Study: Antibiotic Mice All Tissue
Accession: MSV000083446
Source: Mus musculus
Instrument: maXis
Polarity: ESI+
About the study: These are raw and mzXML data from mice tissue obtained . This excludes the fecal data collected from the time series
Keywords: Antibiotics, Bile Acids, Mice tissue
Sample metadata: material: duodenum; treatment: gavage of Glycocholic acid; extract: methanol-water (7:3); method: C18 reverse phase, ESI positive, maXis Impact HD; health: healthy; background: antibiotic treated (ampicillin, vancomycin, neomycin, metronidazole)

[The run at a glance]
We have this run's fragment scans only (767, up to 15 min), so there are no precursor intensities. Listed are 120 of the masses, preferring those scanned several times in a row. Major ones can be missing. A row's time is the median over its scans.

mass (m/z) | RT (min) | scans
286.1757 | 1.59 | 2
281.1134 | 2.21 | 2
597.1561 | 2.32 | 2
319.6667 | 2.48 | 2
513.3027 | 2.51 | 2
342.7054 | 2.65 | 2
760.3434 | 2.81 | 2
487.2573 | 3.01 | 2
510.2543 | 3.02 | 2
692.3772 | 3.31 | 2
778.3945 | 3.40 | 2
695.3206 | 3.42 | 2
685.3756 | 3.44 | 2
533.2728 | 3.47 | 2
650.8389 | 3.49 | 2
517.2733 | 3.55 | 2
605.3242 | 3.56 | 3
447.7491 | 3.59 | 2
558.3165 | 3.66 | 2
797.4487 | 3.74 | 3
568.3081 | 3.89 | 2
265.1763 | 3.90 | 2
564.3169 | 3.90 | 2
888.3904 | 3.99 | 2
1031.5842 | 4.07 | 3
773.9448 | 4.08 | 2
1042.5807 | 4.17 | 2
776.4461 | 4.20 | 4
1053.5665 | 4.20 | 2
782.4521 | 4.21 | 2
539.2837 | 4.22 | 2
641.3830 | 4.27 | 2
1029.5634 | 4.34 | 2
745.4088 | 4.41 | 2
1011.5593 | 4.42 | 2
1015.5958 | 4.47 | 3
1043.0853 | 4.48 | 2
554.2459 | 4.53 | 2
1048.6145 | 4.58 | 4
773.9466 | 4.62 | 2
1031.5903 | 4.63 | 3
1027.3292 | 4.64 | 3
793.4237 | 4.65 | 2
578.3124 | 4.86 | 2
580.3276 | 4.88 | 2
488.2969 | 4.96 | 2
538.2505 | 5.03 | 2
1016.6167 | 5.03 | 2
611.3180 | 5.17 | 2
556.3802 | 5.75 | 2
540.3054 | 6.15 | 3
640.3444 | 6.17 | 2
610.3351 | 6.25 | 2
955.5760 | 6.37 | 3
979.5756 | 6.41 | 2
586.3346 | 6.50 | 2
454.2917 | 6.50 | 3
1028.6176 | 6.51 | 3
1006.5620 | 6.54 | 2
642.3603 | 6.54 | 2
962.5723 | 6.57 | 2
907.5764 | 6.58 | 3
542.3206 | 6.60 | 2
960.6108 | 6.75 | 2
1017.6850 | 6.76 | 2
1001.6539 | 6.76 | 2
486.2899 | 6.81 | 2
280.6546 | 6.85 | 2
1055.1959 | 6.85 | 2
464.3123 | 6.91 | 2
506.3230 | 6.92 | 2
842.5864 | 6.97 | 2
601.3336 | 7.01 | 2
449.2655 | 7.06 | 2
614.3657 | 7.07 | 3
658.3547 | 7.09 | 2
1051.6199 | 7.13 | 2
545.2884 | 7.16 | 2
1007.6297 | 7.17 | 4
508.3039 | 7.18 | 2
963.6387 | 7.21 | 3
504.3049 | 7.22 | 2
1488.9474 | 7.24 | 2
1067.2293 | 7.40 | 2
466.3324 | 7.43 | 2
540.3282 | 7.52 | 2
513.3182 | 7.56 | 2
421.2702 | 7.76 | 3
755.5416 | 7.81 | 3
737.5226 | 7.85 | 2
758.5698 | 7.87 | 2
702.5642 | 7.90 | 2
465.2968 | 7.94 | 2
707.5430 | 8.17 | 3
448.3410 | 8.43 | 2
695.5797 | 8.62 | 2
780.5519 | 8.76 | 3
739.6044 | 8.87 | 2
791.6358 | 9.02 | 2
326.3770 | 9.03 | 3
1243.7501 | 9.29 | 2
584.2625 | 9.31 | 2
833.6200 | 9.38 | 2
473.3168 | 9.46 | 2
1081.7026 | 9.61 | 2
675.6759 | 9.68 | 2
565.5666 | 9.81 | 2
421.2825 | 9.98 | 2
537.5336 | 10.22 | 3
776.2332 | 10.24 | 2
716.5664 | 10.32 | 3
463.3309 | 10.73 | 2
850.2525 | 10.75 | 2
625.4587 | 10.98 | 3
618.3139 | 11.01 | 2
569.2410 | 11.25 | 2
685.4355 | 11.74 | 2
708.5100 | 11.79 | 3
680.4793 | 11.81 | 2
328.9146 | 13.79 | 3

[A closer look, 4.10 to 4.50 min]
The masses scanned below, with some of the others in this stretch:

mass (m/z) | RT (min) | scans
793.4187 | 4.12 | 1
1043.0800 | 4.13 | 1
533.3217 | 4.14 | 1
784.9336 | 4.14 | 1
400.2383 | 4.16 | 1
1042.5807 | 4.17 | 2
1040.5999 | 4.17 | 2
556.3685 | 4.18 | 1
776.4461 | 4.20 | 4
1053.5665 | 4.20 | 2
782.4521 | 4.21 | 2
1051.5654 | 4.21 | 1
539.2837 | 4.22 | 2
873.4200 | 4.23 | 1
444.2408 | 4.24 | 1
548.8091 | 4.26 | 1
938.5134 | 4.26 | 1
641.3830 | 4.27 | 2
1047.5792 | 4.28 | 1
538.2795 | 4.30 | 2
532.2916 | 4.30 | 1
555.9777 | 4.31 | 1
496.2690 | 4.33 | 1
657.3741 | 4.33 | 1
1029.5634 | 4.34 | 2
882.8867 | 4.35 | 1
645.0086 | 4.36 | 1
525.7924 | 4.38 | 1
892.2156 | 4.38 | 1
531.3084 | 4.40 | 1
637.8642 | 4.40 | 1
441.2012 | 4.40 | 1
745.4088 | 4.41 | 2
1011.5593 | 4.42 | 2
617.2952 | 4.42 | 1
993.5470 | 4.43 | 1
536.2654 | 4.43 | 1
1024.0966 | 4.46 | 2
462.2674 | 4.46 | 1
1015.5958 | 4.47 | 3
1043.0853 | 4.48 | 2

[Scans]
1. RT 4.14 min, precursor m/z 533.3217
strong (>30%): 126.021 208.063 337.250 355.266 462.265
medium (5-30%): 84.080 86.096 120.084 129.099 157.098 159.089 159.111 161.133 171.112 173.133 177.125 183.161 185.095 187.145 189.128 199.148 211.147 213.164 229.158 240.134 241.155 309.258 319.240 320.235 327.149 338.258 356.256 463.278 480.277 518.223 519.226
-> Ion C26H49N2O7S+, likely [M+NH4]+ of C26H45NO7S; structure open. Likely class: Steroids and steroid derivatives.
Annotated peaks: m/z 84.080 C5H10N+ | m/z 86.096 C5H12N+ | m/z 120.084 C5H14NS+ | m/z 126.021 C2H8NO3S+ | m/z 171.112 C8H15N2O2+ | m/z 173.133 C13H17+ | m/z 185.095 C13H13O+ | m/z 199.148 C15H19+ | m/z 208.063 C7H14NO4S+ | m/z 211.147 C16H19+ | m/z 213.164 C16H21+ | m/z 229.158 C16H21O+ | m/z 241.155 C12H21N2O3+ | m/z 309.258 C23H33+ | m/z 320.235 C23H30N+ | m/z 355.266 C21H39O2S+ (loss of C5H10N2O5) | m/z 356.256 C23H34NO2+ | m/z 462.265 C26H40NO4S+ | m/z 480.277 C26H42NO5S+ (loss of 2 H2O + NH3)
Candidates for C26H45NO7S [M+NH4]+, with the chance of each: taurohyocholic acid, CC(CCC(=O)NCCS(=O)(=O)O)C1CCC2C3C(O)C(O)C4CC(O)CCC4(C)C3CCC12C (0.27) | CC(CCC(=O)NCCS(=O)(=O)O)C1CCC2C3(O)CCC4CC(O)CCC4(C)C3CC(O)C12C (0.05) | CC(CCC(=O)NCCS(=O)(=O)O)C1CCC2(O)C3C(O)CC4CC(O)CCC4(C)C3CCC12C (0.04) | none of these (0.64)

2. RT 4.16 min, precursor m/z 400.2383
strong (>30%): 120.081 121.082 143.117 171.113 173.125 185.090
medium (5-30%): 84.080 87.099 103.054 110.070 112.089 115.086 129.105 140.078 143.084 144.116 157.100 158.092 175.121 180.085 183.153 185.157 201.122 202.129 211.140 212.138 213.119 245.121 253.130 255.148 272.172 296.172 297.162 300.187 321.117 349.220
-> By mass alone: 120.081 C8H10N+, 115.086 C5H11N2O+, 103.054 C8H7+, 84.080 C5H10N+.

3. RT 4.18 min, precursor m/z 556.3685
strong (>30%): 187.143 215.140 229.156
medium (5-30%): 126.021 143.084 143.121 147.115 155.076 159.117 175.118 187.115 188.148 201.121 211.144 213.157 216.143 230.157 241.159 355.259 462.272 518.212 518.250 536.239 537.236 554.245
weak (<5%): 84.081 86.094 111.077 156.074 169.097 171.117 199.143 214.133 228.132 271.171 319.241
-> Ion C27H50N5O7+, likely [M+H]+ of C27H49N5O7; structure open. Likely class: Polypeptides.
Annotated peaks: m/z 84.081 C5H10N+ | m/z 147.115 C11H15+ | m/z 159.117 C12H15+ | m/z 169.097 C8H13N2O2+ | m/z 171.117 C13H15+ | m/z 175.118 C6H15N4O2+ | m/z 187.143 C9H19N2O2+ | m/z 199.143 C10H19N2O2+ | m/z 211.144 C11H19N2O2+ | m/z 214.133 C13H16N3+ | m/z 215.140 C13H17N3+• | m/z 228.132 C10H18N3O3+ | m/z 229.156 C11H21N2O3+ | m/z 241.159 C17H21O+ | m/z 319.241 C24H31+ | m/z 355.259 C19H35N2O4+

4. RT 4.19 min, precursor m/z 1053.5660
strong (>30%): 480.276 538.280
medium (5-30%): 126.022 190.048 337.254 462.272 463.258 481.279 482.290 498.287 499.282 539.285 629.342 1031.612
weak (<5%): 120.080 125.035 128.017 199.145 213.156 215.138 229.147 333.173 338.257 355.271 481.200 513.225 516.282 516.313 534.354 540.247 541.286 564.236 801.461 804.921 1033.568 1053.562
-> Elutes with scan 1, and together they fit one molecule, C26H45NO7S, as [M+NH4]+ there and [2M+Na]+ here. The ion is then C52H90N2NaO14S2+.
Annotated peaks: m/z 126.022 C2H8NO3S+ | m/z 128.017 C5H6NOS+ | m/z 190.048 C10H8NO3+ | m/z 213.156 C9H22N2NaO2+ | m/z 1053.562 C52H90N2NaO14S2+ precursor

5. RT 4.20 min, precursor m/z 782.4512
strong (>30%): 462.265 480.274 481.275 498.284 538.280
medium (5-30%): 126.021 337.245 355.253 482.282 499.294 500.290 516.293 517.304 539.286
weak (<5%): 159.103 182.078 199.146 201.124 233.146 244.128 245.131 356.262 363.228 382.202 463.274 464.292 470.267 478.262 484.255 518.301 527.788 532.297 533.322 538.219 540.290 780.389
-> Best ion formula, uncertain: C41H68NO11S+. This scan alone may not settle the call.
Annotated peaks: m/z 126.021 C2H8NO3S+ | m/z 356.262 C20H38NO2S+ | m/z 462.265 C26H40NO4S+ | m/z 480.274 C26H42NO5S+ | m/z 516.293 C29H42NO7+ | m/z 517.304 C23H49O10S+ | m/z 538.280 C28H44NO7S+
Candidates for C41H67NO11S [M+H]+, with the chance of each: CC(CCC(=O)NCCS(=O)(=O)O)C1CCC2C3C(OC4OC5OC6(C)CCC7C(C)CCC(C4C)C57OO6)CC4CC(O)CCC4(C)C3CC(O)C12C (0.10) | CC(CCC(=O)NCCS(=O)(=O)O)C1CCC2C3C(O)CC4CC(OC5OC6OC7(C)CCC8C(C)CCC(C5C)C68OO7)CCC4(C)C3CC(O)C12C (0.10) | CC(CCC(=O)NCCS(=O)(=O)O)C1CCC2C3C(O)C(O)C4CC(OC5OC6OC7(C)CCC8C(C)CCC(C5C)C68OO7)CCC4(C)C3CCC12C (0.08) | none of these (0.72)

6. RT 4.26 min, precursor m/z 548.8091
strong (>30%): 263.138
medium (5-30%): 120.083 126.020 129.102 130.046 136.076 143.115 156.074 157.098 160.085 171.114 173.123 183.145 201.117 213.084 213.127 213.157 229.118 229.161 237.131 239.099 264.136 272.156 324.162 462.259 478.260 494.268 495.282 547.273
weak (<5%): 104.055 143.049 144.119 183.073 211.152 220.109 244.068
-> By mass alone: 136.076 C8H10NO+, 129.102 C6H13N2O+.

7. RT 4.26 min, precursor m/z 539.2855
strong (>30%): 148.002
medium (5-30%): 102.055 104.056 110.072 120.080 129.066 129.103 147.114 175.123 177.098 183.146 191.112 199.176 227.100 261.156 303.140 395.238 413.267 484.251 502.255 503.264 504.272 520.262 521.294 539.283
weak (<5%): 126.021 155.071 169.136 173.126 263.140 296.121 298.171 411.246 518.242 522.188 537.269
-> Best ion formula, uncertain: C26H45NNaO7S+. What was isolated is the M+1 isotope of that ion.

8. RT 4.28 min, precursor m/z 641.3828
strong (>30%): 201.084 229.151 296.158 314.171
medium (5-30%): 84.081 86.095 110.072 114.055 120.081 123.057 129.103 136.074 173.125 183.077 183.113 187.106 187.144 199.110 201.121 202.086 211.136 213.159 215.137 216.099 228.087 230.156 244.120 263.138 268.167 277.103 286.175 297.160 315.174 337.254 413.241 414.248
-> Best ion formula, uncertain: C30H53N6O9+.
Annotated peaks: m/z 84.081 C5H10N+ | m/z 86.095 C5H12N+ | m/z 114.055 C5H8NO2+ | m/z 120.081 C8H10N+ | m/z 183.077 C8H11N2O3+ | m/z 183.113 C9H15N2O2+ | m/z 187.144 C9H19N2O2+ | m/z 201.084 C6H11N5O3+• | m/z 213.159 C11H21N2O2+ | m/z 263.138 C14H19N2O3+ | m/z 286.175 C13H24N3O4+ | m/z 314.171 C14H24N3O5+ | m/z 337.254 C13H33N6O4+ | m/z 413.241 C21H35NO7+• | m/z 414.248 C21H36NO7+

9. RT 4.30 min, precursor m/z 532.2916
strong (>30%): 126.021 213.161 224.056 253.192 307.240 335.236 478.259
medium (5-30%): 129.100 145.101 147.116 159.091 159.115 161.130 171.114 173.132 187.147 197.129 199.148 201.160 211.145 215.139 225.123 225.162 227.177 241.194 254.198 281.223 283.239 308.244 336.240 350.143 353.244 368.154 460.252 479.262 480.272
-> Ion C26H46NO8S+, likely [M+H]+ of C26H45NO8S; structure open. Likely class: Steroids and steroid derivatives.
Annotated peaks: m/z 126.021 C2H8NO3S+ | m/z 145.101 C11H13+ | m/z 147.116 C11H15+ | m/z 159.115 C12H15+ | m/z 173.132 C13H17+ | m/z 187.147 C14H19+ | m/z 199.148 C15H19+ | m/z 224.056 C10H10NO5+ | m/z 225.162 C17H21+ | m/z 241.194 C18H25+ | m/z 307.240 C23H31+ | m/z 335.236 C24H31O+ | m/z 460.252 C26H38NO4S+
Candidates for C26H45NO8S [M+H]+, with the chance of each: CC(CC(O)C(=O)NCCS(=O)(=O)O)C1CCC2C3C(O)CC4CC(O)CCC4(C)C3CC(O)C12C (0.45) | CC(CC(O)C(=O)NCCS(=O)(=O)O)C1CC(O)C2C3C(O)CC4CC(O)CCC4(C)C3CCC12C (0.07) | none of these (0.48)

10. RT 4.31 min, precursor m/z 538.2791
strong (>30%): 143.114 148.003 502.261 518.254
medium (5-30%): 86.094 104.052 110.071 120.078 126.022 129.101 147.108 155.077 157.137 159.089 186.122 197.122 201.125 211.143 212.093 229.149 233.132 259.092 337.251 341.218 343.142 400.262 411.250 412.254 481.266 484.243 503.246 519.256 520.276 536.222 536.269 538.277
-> Best ion formula, uncertain: C26H45NNaO7S+. Likely class: Steroids and steroid derivatives.
Annotated peaks: m/z 104.052 C4H10NS+ | m/z 120.078 C6H11NNa+ | m/z 126.022 C2H8NO3S+ | m/z 201.125 C12H18NaO+ | m/z 212.093 C7H18NO4S+ | m/z 400.262 C23H39NNaOS+ (loss of C3H6O6) | m/z 538.277 C26H45NNaO7S+ precursor

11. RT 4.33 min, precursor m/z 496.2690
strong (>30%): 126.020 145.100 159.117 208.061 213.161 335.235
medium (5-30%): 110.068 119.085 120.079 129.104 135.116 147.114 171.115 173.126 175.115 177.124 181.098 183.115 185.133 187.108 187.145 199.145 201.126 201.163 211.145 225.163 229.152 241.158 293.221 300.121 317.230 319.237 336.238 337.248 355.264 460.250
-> Best ion formula, uncertain: C26H42NO6S+. This scan alone may not settle the call.

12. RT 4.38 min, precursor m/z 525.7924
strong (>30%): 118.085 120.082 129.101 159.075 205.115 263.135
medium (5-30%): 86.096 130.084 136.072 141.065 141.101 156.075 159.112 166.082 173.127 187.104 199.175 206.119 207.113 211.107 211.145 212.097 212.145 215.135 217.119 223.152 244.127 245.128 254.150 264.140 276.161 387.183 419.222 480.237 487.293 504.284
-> By mass alone: 159.075 C6H11N2O3+, 141.065 C6H9N2O2+, 118.085 C5H12NO2+, 86.096 C5H12N+.

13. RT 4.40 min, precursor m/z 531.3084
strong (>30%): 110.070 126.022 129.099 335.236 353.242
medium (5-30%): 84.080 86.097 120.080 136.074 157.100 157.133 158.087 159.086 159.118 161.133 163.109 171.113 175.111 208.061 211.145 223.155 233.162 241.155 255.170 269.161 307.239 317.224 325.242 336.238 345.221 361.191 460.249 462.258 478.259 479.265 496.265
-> Best ion formula, uncertain: C26H47N2O7S+. Likely class: Steroids and steroid derivatives.
Annotated peaks: m/z 84.080 C5H10N+ | m/z 86.097 C5H12N+ | m/z 120.080 C8H10N+ | m/z 126.022 C2H8NO3S+ | m/z 157.100 C12H13+ | m/z 157.133 C8H17N2O+ | m/z 161.133 C12H17+ | m/z 175.111 C12H15O+ | m/z 208.061 C10H10NO4+ | m/z 211.145 C11H19N2O2+ | m/z 223.155 C13H21NO2+• | m/z 241.155 C12H21N2O3+ | m/z 255.170 C13H23N2O3+ | m/z 269.161 C14H23NO4+• | m/z 345.221 C17H33N2O3S+ (loss of C9H14O4) | m/z 353.242 C19H33N2O4+ (loss of C7H14O3S) | m/z 460.249 C26H38NO4S+ | m/z 478.259 C26H40NO5S+ (loss of 2 H2O + NH3)
Candidates for C26H43NO7S [M+NH4]+, with the chance of each: 7-oxo-taurodeoxycholate, CC(CCC(=O)NCCS(=O)(=O)O)C1CCC2C3C(=O)CC4CC(O)CCC4(C)C3CC(O)C12C (0.16) | none of these (0.84)

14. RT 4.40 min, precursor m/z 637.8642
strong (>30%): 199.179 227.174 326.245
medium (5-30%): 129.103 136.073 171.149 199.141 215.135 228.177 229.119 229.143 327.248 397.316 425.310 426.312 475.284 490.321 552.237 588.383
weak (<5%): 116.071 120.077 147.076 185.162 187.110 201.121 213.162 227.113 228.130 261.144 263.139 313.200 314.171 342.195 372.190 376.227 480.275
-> By mass alone: 171.149 C9H19N2O+, 129.103 C6H13N2O+.

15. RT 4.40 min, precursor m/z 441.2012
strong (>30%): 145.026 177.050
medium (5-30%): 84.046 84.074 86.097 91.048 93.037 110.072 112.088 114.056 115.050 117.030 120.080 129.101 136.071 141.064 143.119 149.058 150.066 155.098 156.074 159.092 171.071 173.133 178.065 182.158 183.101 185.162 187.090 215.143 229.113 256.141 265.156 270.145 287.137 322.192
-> [M+H]+ of C24H28N2O6, probably Diferuloyl putrescine, COc1cc(C=CC(=O)NCCCCNC(=O)C=Cc2ccc(O)c(OC)c2)ccc1O. Likely class: Cinnamic acids and derivatives. This scan alone may not settle the call.
Annotated peaks: m/z 115.050 C4H7N2O2+ | m/z 117.030 C3H5N2O3+ | m/z 120.080 C8H10N+ | m/z 129.101 C6H13N2O+ | m/z 141.064 C6H9N2O2+ | m/z 159.092 C10H11N2+ | m/z 173.133 C13H17+ | m/z 177.050 C5H9N2O5+ | m/z 178.065 C13H8N+ | m/z 183.101 C10H15O3+ | m/z 215.143 C15H19O+ | m/z 287.137 C16H19N2O3+ (loss of C8H10O3)
Candidates for C24H28N2O6 [M+H]+, with the chance of each: Diferuloyl putrescine, COc1cc(C=CC(=O)NCCCCNC(=O)C=Cc2ccc(O)c(OC)c2)ccc1O (0.78) | none of these (0.22)

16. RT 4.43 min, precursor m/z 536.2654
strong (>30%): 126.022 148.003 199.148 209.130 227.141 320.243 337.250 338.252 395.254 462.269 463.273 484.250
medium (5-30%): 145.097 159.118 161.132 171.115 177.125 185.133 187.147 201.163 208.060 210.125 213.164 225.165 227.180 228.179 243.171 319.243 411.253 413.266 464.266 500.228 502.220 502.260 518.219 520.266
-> [M+Na]+ of C26H43NO7S; a weak lead is CC(CCC(=O)NCCS(=O)(=O)O)C1CCC2C3C(O)CC4CC(O)CCC4(C)C3CC(=O)C12C or something close to it.
Annotated peaks: m/z 126.022 C2H8NO3S+ | m/z 161.132 C12H17+ | m/z 171.115 C13H15+ | m/z 177.125 C10H18NaO+ | m/z 185.133 C14H17+ | m/z 187.147 C14H19+ | m/z 199.148 C15H19+ | m/z 201.163 C15H21+ | m/z 208.060 C10H10NO4+ | m/z 210.125 C13H17NNa+ | m/z 213.164 C16H21+ | m/z 228.179 C13H26NS+ | m/z 243.171 C15H24NaO+ | m/z 320.243 C16H34NO5+ | m/z 395.254 C24H36NaO3+ (loss of C2H7NO4S)

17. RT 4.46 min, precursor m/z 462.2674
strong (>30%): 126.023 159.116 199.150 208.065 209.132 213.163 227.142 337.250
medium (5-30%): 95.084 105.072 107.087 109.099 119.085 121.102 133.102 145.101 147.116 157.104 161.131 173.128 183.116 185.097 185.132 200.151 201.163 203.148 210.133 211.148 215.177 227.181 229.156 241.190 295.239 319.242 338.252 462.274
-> Best ion formula, uncertain: C26H40NO4S+.
Annotated peaks: m/z 105.072 C5H13S+ | m/z 119.085 C9H11+ | m/z 133.102 C10H13+ | m/z 145.101 C11H13+ | m/z 147.116 C11H15+ | m/z 157.104 C9H17S+ | m/z 159.116 C12H15+ | m/z 183.116 C14H15+ | m/z 185.132 C14H17+ | m/z 201.163 C15H21+ | m/z 209.132 C16H17+ | m/z 211.148 C16H19+ | m/z 213.163 C16H21+ | m/z 227.142 C16H19O+ | m/z 227.181 C14H27S+ | m/z 319.242 C24H31+ | m/z 337.250 C24H33O+ (loss of C2H7NO3S)

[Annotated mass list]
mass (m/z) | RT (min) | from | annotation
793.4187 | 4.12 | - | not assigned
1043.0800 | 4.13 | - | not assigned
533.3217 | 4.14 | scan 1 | probably C26H45NO7S [M+NH4]+
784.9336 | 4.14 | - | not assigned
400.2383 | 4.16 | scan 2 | not assigned
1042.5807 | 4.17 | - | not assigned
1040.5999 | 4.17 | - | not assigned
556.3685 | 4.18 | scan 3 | probably C27H49N5O7 [M+H]+
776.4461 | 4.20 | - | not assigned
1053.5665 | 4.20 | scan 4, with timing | probably [2M+Na]+ of the molecule that gives 533.3217 (C26H45NO7S)
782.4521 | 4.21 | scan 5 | tentatively C41H68NO11S+
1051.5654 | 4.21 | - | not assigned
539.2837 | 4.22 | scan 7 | perhaps an isotope peak of C26H45NNaO7S+
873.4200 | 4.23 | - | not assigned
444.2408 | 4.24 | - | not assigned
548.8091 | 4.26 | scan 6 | not assigned
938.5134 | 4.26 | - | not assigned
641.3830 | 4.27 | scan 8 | tentatively C30H53N6O9+
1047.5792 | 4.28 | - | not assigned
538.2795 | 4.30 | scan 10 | tentatively C26H45NNaO7S+
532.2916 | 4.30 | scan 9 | probably C26H45NO8S [M+H]+
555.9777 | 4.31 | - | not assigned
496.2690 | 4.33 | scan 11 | tentatively C26H42NO6S+
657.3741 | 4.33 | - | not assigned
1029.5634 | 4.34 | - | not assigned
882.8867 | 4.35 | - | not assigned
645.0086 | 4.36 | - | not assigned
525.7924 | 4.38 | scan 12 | not assigned
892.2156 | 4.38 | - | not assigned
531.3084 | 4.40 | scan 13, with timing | probably [M+NH4]+ of the molecule that gives 536.2654 (C26H43NO7S)
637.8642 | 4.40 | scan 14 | not assigned
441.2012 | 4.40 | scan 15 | likely Diferuloyl putrescine, C24H28N2O6 [M+H]+
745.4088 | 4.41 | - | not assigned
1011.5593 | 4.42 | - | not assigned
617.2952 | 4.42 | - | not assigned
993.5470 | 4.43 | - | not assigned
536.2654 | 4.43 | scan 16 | tentatively CC(CCC(=O)NCCS(=O)(=O)O)C1CCC2C3C(O)CC4CC(O)CCC4(C)C3CC(=O)C12C or an isomer, C26H43NO7S [M+Na]+
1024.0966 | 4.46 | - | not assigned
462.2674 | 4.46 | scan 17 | tentatively C26H40NO4S+
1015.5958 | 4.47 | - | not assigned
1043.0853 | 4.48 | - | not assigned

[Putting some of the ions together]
- At 4.14 min, 2 masses probably come from one molecule, C26H45NO7S: 533.3217 [M+NH4]+ and 1053.5665 [2M+Na]+.
- At 4.43 min, 2 masses probably come from one molecule, tentatively CC(CCC(=O)NCCS(=O)(=O)O)C1CCC2C3C(O)CC4CC(O)CCC4(C)C3CC(=O)C12C or an isomer (C26H43NO7S): 536.2654 [M+Na]+ and 531.3084 [M+NH4]+.